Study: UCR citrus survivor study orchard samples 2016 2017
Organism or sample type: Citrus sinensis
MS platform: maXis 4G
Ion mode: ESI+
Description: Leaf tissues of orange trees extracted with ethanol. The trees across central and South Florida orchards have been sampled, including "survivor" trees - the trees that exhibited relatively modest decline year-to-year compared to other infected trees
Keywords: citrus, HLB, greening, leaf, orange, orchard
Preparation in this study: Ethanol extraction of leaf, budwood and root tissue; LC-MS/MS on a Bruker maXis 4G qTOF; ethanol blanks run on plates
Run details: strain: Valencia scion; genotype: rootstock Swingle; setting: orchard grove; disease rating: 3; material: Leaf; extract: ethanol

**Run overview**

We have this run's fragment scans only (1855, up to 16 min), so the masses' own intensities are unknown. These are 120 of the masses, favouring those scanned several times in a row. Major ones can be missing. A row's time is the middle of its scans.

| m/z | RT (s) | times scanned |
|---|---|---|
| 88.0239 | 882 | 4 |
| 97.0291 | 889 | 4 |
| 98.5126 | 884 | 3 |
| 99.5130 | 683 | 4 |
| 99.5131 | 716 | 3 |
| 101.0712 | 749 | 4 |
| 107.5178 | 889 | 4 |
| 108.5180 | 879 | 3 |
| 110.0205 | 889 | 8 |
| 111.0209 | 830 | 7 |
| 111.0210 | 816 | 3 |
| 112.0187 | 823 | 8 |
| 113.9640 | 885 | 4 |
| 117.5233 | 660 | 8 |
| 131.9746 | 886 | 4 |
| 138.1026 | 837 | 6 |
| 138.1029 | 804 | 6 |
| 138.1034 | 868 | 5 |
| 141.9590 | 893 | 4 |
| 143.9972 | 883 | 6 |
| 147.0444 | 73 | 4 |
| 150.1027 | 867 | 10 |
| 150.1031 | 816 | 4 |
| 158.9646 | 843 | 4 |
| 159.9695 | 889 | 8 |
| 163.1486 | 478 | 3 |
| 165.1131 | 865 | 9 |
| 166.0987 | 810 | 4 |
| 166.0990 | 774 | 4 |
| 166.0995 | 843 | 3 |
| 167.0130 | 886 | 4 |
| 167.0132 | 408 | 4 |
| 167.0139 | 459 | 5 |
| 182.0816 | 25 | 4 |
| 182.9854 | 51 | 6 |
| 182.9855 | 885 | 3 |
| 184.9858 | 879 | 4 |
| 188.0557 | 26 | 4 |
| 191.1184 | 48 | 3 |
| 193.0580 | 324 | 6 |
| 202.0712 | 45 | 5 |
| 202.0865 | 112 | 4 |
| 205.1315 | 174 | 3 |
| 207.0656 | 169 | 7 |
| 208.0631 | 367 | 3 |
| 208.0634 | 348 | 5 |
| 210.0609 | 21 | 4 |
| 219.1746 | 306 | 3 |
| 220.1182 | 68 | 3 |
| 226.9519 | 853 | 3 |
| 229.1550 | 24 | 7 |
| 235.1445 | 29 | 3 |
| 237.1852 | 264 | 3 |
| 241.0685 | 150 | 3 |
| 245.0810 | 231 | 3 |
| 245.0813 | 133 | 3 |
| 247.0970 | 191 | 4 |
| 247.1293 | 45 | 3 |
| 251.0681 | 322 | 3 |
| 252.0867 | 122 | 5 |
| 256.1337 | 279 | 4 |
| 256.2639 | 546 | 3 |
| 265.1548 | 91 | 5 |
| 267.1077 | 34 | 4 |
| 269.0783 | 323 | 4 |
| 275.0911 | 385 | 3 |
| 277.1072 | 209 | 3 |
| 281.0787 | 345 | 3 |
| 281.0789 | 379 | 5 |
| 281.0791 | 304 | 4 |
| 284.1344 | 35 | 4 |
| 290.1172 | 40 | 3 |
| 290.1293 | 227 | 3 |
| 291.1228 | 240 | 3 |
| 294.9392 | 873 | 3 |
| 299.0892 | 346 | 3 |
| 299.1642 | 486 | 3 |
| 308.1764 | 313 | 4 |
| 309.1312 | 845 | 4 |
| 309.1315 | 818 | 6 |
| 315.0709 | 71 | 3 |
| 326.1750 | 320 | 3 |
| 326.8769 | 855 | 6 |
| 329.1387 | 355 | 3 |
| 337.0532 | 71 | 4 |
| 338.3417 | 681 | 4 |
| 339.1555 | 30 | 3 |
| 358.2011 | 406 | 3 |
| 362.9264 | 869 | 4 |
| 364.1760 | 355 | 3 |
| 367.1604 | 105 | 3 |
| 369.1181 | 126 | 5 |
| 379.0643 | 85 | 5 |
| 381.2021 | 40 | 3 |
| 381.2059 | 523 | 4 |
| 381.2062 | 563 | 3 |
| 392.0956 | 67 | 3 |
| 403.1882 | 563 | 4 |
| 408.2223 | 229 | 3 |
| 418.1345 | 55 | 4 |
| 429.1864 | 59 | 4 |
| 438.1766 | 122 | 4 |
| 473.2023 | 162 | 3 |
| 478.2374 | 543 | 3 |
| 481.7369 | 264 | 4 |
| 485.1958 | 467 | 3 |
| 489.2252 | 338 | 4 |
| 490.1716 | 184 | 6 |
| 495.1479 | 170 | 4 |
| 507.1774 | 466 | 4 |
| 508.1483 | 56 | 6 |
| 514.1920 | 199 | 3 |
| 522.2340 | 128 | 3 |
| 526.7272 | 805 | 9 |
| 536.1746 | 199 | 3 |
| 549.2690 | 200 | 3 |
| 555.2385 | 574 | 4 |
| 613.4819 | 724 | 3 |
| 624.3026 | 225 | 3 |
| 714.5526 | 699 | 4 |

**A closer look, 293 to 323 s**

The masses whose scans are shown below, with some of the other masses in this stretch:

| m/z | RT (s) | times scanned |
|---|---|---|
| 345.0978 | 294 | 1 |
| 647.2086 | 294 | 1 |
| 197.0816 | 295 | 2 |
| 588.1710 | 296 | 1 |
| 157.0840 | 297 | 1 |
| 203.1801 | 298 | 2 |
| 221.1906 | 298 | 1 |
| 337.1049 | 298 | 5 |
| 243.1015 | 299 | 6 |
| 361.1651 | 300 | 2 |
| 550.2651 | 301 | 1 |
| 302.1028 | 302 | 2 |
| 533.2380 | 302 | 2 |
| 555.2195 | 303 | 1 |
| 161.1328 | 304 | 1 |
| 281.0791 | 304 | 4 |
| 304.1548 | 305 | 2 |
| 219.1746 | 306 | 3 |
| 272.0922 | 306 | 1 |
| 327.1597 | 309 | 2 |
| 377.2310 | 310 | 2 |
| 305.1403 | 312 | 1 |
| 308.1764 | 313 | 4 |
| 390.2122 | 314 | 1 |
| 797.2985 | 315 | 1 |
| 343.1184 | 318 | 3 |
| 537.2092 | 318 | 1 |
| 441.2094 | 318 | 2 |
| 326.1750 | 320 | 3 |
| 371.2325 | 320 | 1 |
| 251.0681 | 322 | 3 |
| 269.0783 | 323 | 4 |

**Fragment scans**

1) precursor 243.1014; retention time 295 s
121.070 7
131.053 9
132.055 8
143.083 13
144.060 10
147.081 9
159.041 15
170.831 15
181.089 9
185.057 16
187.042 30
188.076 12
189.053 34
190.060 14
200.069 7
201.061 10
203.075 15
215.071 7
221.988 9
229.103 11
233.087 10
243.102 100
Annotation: Tentative composition C15H15O3+. Some main peaks are unassigned, so the spectrum may be mixed.

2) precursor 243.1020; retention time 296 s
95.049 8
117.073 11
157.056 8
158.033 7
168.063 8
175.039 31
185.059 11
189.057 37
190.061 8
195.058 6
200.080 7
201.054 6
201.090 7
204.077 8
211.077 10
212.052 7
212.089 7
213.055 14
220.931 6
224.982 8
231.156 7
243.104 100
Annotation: Neutral losses: CH4O to 211.077, C5H8 to 175.039. Low-mass fragments fit 95.049 C6H7O+. No formula scored well. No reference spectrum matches.

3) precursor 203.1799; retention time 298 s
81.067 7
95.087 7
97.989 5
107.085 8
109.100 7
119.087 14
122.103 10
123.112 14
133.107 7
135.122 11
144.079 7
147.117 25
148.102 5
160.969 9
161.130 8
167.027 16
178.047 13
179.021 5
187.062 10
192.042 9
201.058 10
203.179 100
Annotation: The ion is C15H23+.

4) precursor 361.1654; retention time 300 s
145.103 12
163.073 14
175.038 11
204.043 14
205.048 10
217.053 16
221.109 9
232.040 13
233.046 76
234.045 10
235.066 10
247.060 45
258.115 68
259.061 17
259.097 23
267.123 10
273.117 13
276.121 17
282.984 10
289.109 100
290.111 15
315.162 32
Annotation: The ion is C20H25O6+. A better scan would help confirm this.

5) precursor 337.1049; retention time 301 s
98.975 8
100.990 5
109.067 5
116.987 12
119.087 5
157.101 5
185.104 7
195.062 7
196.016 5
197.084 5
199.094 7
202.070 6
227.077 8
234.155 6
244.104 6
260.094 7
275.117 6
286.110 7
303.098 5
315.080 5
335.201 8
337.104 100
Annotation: Tentative composition C18H18NaO5+. This ion alone may not settle the call.

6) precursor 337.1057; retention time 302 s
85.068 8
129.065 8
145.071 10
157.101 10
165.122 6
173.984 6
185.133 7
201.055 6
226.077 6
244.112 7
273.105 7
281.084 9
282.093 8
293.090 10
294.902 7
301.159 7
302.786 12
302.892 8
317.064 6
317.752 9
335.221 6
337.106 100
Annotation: The ion is C18H18NaO5+. This ion alone may not settle the call.

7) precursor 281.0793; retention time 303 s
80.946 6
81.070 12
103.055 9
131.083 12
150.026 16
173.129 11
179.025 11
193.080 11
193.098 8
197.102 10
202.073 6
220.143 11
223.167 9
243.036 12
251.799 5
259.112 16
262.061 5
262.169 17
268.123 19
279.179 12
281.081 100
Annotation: Low-mass fragments fit 173.129 C8H17N2O2+, 103.055 C8H7+, 81.070 C6H9+. No formula scored well. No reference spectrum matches.

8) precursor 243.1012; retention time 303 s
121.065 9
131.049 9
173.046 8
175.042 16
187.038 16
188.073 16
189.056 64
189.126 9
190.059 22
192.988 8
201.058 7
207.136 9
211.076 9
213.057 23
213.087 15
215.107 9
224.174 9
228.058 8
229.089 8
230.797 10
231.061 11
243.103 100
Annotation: The ion is C15H15O3+.

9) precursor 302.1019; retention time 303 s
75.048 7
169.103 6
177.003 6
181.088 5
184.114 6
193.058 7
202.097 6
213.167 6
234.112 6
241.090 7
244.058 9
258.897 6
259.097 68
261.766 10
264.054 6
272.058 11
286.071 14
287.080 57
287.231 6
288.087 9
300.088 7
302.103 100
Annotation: Likely formula C16H15NO5 ([M+H]+, ion C16H16NO5+). A better scan would help confirm this.
Peak formulas, by exact mass:
- 259.097: C15H15O4+ loss of HNCO
- 286.071: C15H12NO5+ loss of CH4
- 287.080: C15H13NO5+•
- 302.103: C16H16NO5+ (precursor)

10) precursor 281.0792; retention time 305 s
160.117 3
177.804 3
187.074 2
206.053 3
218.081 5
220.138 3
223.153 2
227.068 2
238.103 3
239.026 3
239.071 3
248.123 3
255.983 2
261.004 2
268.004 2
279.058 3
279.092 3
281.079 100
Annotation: Tentative composition C15H14NaO4+. This ion alone may not settle the call.

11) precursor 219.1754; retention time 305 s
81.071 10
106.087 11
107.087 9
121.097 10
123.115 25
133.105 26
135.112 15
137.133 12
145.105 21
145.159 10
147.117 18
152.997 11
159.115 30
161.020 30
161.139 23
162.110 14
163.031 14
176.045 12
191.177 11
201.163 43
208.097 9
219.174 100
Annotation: Tentative composition C15H23O+.

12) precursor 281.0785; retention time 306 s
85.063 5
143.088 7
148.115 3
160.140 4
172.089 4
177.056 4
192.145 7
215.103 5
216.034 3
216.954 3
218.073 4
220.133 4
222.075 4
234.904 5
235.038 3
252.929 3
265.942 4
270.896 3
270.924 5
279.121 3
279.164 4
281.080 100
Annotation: The ion is C15H14NaO4+. This ion alone may not settle the call.

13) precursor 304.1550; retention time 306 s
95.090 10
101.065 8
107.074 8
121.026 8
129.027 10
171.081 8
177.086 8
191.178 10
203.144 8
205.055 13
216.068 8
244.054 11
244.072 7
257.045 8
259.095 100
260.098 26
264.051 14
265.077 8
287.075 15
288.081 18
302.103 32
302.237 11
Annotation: Tentative composition C17H22NO4+. A better scan would help confirm this. Some main peaks are unassigned, so the spectrum may be mixed.

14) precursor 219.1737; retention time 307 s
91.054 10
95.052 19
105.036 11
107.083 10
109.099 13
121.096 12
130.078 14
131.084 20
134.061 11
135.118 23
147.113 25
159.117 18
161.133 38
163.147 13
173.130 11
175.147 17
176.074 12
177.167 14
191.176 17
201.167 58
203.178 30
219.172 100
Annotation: Low-mass fragments fit 161.133 C12H17+, 159.117 C12H15+, 91.054 C7H7+. Often a marker: 91.054 (benzyl or tropylium); isomers are possible. No formula scored well. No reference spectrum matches.

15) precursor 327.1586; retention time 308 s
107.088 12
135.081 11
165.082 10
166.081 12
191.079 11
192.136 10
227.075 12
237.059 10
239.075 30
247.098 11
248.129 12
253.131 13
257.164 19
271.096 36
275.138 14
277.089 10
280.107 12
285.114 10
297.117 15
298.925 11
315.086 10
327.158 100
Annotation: The ion is C20H23O4+. A better scan would help confirm this.

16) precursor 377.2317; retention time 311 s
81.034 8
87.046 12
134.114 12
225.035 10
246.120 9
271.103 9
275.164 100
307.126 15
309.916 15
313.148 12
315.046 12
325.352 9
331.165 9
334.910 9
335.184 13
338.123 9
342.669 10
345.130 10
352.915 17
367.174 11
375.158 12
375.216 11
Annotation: Neutral losses: C3H6 to 335.184. Low-mass fragments fit 81.034 C5H5O+. No formula scored well. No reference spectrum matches.

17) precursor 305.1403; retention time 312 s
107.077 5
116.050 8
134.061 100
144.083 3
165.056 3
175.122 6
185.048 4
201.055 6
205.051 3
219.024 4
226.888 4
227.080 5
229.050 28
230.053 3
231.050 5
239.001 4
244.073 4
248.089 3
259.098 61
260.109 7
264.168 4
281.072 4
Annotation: Tentative composition C17H21O5+. Some main peaks are unassigned, so the spectrum may be mixed.

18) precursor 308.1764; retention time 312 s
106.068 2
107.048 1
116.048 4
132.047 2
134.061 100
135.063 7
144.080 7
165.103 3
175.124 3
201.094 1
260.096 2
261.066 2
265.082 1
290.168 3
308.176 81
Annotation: Likely formula C19H21N3O ([M+H]+, ion C19H22N3O+). A better scan would help confirm this.
Possible structures for C19H21N3O [M+H]+ (probability):
- Evodiamide, CNc1ccccc1C(=O)N(C)CCc1c[nH]c2ccccc12, p=11%
- something else, p=89%
Peak formulas, by exact mass:
- 134.061: C8H8NO+
- 308.176: C19H22N3O+ (precursor)

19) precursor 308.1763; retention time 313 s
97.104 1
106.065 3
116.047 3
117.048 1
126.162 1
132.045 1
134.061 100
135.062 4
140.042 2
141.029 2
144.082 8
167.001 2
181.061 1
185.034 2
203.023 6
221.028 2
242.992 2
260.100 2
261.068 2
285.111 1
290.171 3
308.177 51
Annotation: Likely formula C19H21N3O ([M+H]+, ion C19H22N3O+). A better scan would help confirm this.
Peak formulas, by exact mass:
- 134.061: C8H8NO+
- 144.082: C10H10N+
- 308.177: C19H22N3O+ (precursor)

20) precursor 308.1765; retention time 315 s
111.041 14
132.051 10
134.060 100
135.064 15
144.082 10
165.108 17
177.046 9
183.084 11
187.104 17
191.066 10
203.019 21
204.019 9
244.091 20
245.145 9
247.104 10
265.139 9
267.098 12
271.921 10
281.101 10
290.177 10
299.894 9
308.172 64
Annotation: Tentative composition C19H22N3O+. A better scan would help confirm this.

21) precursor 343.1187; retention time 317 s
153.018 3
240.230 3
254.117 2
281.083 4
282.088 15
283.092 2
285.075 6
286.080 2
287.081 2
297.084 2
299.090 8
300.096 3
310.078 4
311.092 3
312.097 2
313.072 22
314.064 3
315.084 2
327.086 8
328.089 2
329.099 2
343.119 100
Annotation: Likely formula C19H18O6 ([M+H]+, ion C19H19O6+). A better scan would help confirm this.
Peak formulas, by exact mass:
- 153.018: C7H5O4+
- 282.088: C17H14O4+•
- 285.075: C16H13O5+ loss of C3H6O
- 311.092: C18H15O5+ loss of CH4O
- 313.072: C17H13O6+ loss of C2H6
- 327.086: C18H15O6+ loss of CH4
- 343.119: C19H19O6+ (precursor)

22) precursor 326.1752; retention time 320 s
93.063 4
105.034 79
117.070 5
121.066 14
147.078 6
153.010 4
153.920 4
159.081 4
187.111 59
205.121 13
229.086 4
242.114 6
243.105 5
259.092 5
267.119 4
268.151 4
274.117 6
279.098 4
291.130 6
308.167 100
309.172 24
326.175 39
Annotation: Tentative composition C20H24NO3+. A better scan would help confirm this.
Peak formulas, by exact mass:
- 105.034: C7H5O+
- 117.070: C9H9+
- 121.066: C8H9O+
- 187.111: C13H15O+
- 229.086: C14H13O3+ loss of C6H11N
- 326.175: C20H24NO3+ (precursor)

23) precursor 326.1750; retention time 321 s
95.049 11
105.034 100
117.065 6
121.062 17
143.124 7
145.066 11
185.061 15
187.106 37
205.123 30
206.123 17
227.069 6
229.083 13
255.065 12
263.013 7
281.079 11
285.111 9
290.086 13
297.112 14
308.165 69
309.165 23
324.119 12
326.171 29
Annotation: Likely formula C20H23NO3 ([M+H]+, ion C20H24NO3+).
Peak formulas, by exact mass:
- 95.049: C6H7O+
- 105.034: C7H5O+
- 145.066: C10H9O+
- 185.061: C12H9O2+
- 205.123: C13H17O2+
- 308.165: C20H22NO2+ loss of H2O

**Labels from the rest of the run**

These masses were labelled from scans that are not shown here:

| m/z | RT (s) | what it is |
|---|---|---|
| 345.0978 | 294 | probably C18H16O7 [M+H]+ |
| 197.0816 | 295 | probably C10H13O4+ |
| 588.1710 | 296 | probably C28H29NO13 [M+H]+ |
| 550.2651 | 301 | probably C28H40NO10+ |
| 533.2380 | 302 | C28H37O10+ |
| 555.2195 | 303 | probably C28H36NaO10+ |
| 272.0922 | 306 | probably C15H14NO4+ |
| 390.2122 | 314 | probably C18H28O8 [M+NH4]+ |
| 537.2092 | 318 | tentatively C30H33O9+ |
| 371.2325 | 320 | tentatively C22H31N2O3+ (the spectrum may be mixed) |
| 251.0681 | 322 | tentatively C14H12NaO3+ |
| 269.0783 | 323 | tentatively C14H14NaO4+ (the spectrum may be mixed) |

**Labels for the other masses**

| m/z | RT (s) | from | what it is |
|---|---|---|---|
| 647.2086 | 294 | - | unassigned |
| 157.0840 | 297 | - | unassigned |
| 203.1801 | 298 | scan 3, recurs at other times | probably C15H23+ (perhaps background, or a peak's tail) |
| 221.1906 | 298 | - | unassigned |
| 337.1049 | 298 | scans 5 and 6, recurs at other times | tentatively C18H18NaO5+ (perhaps background, or a peak's tail) |
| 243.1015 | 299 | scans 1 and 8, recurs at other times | tentatively C15H15O3+ (the spectrum may be mixed) (perhaps background, or a peak's tail) |
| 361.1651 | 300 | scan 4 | probably C20H25O6+ |
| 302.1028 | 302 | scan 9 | probably C16H15NO5 [M+H]+ |
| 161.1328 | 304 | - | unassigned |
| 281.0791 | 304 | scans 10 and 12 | tentatively C15H14NaO4+ |
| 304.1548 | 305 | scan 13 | tentatively C17H22NO4+ (the spectrum may be mixed) |
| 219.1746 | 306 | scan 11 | tentatively C15H23O+ |
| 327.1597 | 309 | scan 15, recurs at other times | probably C20H23O4+ (perhaps background, or a peak's tail) |
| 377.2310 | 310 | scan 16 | unassigned |
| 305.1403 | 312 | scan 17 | tentatively C17H21O5+ (the spectrum may be mixed) |
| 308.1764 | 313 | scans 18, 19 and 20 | probably C19H21N3O [M+H]+ |
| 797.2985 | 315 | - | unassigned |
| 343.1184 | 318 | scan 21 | probably C19H18O6 [M+H]+ |
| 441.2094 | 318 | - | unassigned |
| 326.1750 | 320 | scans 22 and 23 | probably C20H23NO3 [M+H]+ |